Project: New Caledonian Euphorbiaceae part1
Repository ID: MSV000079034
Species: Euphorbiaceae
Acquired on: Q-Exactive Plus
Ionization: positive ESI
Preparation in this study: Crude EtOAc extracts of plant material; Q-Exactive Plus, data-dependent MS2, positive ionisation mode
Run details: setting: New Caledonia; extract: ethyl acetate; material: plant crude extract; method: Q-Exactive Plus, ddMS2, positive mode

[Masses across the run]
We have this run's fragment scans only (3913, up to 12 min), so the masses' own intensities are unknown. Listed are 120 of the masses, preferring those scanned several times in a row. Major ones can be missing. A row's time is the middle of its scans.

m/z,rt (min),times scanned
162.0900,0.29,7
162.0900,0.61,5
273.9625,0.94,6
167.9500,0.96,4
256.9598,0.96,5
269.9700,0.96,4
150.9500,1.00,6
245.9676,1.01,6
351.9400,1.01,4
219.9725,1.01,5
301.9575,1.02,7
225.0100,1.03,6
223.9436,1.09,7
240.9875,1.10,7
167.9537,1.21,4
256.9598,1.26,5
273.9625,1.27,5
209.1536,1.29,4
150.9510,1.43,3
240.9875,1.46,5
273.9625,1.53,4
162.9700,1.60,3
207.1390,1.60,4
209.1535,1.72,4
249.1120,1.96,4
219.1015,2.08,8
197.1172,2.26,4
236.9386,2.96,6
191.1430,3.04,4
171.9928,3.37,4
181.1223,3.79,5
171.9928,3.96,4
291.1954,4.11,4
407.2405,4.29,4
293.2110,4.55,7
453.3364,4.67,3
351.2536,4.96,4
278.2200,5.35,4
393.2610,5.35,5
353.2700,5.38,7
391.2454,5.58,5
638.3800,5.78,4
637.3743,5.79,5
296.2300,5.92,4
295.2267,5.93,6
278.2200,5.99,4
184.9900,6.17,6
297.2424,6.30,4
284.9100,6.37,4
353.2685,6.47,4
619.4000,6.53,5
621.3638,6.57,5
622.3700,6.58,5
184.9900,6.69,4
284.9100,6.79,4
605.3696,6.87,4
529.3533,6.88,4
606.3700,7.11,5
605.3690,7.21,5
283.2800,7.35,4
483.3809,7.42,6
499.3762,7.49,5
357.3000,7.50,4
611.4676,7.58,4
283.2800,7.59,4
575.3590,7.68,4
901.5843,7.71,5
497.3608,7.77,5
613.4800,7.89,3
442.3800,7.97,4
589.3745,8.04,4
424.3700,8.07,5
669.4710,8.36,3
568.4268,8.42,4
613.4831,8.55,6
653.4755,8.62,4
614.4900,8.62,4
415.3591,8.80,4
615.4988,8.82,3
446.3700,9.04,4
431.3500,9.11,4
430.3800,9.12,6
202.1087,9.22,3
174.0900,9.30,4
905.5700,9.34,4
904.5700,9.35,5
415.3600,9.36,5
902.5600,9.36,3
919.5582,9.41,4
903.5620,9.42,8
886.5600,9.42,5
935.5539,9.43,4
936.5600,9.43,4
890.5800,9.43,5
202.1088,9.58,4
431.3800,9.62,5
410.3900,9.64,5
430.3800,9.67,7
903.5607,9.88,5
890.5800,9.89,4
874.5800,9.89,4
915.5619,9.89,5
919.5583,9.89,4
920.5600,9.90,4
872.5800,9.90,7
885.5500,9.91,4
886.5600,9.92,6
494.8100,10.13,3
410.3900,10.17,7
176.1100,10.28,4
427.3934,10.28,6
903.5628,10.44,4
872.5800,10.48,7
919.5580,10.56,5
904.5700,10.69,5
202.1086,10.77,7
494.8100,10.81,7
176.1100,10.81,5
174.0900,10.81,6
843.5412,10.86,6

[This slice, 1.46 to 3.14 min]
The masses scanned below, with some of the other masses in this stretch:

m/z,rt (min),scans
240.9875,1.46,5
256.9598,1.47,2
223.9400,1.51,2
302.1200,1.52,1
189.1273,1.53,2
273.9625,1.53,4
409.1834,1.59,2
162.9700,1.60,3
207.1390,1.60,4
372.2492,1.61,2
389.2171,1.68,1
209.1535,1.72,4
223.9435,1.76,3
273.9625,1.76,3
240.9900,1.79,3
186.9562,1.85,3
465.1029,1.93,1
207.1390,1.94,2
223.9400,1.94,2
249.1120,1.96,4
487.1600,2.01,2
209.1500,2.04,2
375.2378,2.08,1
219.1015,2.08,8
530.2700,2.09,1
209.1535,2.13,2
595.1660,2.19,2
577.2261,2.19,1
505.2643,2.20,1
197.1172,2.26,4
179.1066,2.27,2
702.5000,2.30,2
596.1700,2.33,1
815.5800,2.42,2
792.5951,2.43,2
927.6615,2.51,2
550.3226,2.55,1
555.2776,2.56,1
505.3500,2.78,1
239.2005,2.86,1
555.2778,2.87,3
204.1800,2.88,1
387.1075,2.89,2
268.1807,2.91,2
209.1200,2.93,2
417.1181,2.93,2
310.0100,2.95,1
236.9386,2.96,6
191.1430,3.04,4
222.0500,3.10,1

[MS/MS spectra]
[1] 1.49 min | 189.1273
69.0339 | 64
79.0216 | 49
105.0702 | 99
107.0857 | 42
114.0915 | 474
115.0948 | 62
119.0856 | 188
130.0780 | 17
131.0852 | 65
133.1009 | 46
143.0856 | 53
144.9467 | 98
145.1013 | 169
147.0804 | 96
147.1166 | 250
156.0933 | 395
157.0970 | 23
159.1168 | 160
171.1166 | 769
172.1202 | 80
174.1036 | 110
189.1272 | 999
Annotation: By mass alone: 171.1166 C13H15+, 159.1168 C12H15+, 147.1166 C11H15+, 145.1013 C11H13+, 119.0856 C9H11+.

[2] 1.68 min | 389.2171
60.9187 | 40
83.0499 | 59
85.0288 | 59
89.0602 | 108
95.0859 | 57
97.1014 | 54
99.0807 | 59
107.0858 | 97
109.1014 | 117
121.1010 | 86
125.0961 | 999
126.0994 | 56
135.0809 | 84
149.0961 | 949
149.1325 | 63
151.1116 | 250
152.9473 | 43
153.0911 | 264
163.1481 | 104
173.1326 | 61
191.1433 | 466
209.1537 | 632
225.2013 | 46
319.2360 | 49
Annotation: Level 3: C19H32O8 | [M+H]+ | icariside B5 or isomer | CC1=CC(=O)CC(C)(C)C1(O)CCC(C)OC1OC(CO)C(O)C(O)C1O

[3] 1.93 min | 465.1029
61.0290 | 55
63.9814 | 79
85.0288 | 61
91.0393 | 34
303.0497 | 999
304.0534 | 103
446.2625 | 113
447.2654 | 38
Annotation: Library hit: Hyperoside; C21H20O12; [M+H]+; O=c1c(OC2OC(CO)C(O)C(O)C2O)c(-c2ccc(O)c(O)c2)oc2cc(O)cc(O)c12. Could also be Isoquercitroside (O=c1c(OC2OC(C(O)CO)C(O)C2O)c(-c2ccc(O)c(O)c2)oc2cc(O)cc(O)c12).

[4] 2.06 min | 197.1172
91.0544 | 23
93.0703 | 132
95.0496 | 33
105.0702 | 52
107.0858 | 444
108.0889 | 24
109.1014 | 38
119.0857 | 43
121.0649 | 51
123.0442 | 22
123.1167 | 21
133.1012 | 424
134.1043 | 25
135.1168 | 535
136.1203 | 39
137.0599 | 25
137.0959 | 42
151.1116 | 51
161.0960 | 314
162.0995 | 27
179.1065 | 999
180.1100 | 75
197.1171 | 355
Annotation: Loliolide, C11H16O3, [M+H]+, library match (level 2). SMILES CC1(C)CC(O)CC2(C)OC(=O)C=C12

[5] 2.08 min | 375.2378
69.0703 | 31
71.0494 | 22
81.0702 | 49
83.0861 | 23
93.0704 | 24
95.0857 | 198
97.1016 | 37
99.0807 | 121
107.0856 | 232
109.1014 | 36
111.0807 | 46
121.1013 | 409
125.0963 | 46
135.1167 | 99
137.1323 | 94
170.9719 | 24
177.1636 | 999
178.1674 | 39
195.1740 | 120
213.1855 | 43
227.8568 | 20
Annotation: Level 2: Linarionoside B | C19H34O7 | [M+H]+ | CC1=C(CCC(C)OC2OC(CO)C(O)C(O)C2O)C(C)(C)CC(O)C1 Stereochemistry is not determined.

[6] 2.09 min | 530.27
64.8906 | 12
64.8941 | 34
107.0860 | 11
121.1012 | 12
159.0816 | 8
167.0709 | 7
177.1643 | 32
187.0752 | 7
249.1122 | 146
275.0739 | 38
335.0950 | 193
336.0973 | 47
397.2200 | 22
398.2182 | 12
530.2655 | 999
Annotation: By mass alone: 107.0860 C8H11+.

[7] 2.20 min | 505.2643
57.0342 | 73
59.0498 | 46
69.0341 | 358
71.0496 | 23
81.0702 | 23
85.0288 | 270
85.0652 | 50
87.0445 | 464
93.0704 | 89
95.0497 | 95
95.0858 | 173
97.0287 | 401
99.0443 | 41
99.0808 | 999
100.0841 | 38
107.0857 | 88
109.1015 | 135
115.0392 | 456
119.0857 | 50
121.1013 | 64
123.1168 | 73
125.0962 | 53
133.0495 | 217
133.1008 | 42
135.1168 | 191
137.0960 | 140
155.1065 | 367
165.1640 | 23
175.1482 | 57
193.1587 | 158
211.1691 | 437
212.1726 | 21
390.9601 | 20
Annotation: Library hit: CC1CCC2(O1)C(C)(C)CC(OC1OC(COC3OCC(O)(CO)C3O)C(O)C(O)C1O)CC2(C)O; C24H42O12; [M+H-H2O]+. A positional isomer or stereoisomer could give the same spectrum.

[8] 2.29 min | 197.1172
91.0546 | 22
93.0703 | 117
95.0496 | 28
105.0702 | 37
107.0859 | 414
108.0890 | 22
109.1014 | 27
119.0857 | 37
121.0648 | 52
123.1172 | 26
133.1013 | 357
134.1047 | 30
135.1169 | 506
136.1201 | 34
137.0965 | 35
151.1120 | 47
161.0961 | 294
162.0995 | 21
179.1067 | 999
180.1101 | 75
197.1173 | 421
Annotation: C11H16O3, seen as [M+H]+. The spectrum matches Loliolide, O=C1C=C2C(C)(C)CC(O)CC2(C)O1 (MSI level 2).

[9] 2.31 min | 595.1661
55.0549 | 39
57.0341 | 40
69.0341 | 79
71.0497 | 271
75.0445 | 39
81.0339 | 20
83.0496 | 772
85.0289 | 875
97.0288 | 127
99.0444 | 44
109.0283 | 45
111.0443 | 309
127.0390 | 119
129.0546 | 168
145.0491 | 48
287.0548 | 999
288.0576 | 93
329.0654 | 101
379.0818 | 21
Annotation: [M+H]+ of C27H30O15. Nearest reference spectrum Kaempferol-3-O-glucosyl(1-2)rhamnoside, CC1OC(Oc2c(-c3ccc(O)cc3)oc3cc(O)cc(O)c3c2=O)C(OC2OC(CO)C(O)C(O)C2O)C(O)C1O; the fit is partial, so an isomer is as likely.

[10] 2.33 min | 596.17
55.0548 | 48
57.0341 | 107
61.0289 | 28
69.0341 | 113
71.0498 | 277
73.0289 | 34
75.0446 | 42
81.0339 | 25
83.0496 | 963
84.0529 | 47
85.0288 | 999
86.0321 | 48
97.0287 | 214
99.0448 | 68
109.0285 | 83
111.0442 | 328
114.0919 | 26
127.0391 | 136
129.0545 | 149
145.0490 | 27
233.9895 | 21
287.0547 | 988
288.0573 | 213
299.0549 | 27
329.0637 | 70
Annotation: Tentative composition C27H31O15+. The selected precursor is its M+1 isotope peak. Confidence 0.77.

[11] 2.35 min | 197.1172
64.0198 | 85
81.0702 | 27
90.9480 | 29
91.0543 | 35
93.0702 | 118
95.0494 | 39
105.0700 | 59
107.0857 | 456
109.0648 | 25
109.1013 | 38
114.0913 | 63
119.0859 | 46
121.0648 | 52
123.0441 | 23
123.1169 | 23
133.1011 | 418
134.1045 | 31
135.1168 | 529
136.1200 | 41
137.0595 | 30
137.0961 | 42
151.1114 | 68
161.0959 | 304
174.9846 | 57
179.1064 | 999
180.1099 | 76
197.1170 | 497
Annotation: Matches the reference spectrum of Loliolide. Formula C11H16O3, ion [M+H]+, structure CC1(C)CC(O)CC2(C)OC(=O)C=C12.

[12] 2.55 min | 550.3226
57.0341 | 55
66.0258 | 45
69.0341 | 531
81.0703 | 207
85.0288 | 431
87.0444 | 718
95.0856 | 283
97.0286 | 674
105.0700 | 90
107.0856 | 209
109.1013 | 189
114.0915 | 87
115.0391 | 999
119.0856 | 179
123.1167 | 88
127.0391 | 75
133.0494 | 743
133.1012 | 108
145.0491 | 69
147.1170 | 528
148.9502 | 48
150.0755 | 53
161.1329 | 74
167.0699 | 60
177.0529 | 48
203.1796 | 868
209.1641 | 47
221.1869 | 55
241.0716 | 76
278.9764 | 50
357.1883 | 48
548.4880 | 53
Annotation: By mass alone: 147.1170 C11H15+, 133.0494 C5H9O4+, 115.0391 C5H7O3+, 97.0286 C5H5O2+, 87.0444 C4H7O2+.

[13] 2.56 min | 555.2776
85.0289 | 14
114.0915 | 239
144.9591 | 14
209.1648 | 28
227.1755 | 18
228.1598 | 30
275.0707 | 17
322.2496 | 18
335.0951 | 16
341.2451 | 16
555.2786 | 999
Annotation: By mass alone: 114.0915 C6H12NO+, 85.0289 C4H5O2+.

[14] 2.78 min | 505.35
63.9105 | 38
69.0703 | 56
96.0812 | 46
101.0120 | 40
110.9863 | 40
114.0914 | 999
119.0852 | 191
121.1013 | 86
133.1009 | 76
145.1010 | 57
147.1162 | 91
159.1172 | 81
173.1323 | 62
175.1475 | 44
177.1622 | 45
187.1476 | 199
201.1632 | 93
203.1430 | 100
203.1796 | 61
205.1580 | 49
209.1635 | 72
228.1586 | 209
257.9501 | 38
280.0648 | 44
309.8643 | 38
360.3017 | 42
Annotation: By mass alone: 173.1323 C13H17+, 159.1172 C12H15+, 145.1010 C11H13+, 119.0852 C9H11+, 114.0914 C6H12NO+.

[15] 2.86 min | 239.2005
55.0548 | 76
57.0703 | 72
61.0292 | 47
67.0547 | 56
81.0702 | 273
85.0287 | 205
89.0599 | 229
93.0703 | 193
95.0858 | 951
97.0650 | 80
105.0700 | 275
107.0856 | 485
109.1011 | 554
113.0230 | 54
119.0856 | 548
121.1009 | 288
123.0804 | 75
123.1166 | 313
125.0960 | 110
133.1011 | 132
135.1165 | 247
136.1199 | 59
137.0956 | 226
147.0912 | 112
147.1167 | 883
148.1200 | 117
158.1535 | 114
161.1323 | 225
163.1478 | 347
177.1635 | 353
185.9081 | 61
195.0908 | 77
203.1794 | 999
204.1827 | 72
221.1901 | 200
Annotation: By mass alone: 123.1166 C9H15+, 109.1011 C8H13+, 107.0856 C8H11+, 95.0858 C7H11+, 81.0702 C6H9+.

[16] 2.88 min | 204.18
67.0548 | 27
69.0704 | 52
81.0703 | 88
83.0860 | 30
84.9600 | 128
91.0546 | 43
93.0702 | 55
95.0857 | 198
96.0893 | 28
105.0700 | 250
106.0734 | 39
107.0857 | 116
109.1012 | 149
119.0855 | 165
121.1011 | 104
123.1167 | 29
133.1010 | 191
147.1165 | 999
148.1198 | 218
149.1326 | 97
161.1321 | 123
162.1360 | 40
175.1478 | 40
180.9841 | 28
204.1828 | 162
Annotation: Unknown.

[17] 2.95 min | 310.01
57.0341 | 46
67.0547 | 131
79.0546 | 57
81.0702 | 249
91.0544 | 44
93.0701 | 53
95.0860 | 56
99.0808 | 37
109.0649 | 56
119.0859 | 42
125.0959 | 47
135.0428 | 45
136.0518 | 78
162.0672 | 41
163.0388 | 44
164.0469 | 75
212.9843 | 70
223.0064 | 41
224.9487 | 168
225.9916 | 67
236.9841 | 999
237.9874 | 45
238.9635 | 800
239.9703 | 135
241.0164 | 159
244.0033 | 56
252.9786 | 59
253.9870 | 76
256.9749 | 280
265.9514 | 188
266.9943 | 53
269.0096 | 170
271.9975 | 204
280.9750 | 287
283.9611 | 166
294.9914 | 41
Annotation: Probably not a sample metabolite as such: iron adduct ion, FeC8H13N3O5Na+. Confidence 0.65.

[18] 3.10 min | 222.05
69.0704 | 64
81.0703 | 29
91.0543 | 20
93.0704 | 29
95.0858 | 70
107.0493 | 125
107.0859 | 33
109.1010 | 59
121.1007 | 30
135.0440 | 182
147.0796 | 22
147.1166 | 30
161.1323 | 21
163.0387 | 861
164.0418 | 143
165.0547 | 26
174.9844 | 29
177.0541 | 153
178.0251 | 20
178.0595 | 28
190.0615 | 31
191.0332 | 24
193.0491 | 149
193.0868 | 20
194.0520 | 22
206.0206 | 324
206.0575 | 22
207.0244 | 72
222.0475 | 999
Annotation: No confident match or formula.

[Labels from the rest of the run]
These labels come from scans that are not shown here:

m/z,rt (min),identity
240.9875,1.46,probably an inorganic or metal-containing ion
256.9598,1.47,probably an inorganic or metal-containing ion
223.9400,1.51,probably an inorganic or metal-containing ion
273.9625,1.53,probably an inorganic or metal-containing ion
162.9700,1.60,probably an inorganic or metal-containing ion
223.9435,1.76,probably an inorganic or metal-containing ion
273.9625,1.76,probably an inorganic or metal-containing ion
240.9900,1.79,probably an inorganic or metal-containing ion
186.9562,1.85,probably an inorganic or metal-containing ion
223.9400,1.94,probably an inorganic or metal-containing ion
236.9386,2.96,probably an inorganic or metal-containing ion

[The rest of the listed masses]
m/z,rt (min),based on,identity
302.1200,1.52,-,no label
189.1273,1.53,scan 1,no label
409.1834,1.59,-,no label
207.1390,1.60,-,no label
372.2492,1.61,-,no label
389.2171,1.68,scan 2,"tentatively icariside B5 or an isomer, C19H32O8 [M+H]+"
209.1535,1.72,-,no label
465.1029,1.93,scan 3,"putatively Hyperoside or an isomer, C21H20O12 [M+H]+"
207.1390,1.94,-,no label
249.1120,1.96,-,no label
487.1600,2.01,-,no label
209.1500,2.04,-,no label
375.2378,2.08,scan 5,"putatively Linarionoside B or an isomer, C19H34O7 [M+H]+"
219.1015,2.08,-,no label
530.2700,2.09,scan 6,no label
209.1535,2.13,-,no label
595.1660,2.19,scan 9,"tentatively Kaempferol-3-O-glucosyl(1-2)rhamnoside or an isomer, C27H30O15 [M+H]+"
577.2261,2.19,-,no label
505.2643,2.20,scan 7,"putatively CC1CCC2(O1)C(C)(C)CC(OC1OC(COC3OCC(O)(CO)C3O)C(O)C(O)C1O)CC2(C)O or an isomer, C24H42O12 [M+H-H2O]+"
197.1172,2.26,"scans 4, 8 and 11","putatively Loliolide, C11H16O3 [M+H]+"
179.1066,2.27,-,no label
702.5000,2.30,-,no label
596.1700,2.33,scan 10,perhaps an isotope peak of C27H31O15+
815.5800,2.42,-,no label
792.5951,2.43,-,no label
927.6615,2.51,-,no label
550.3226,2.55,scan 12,no label
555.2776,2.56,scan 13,no label
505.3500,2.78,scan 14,no label
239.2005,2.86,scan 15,no label
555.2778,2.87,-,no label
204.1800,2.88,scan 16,no label
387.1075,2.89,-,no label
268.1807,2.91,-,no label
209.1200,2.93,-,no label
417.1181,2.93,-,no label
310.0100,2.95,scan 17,probably an iron adduct ion
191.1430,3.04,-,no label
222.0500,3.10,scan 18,no label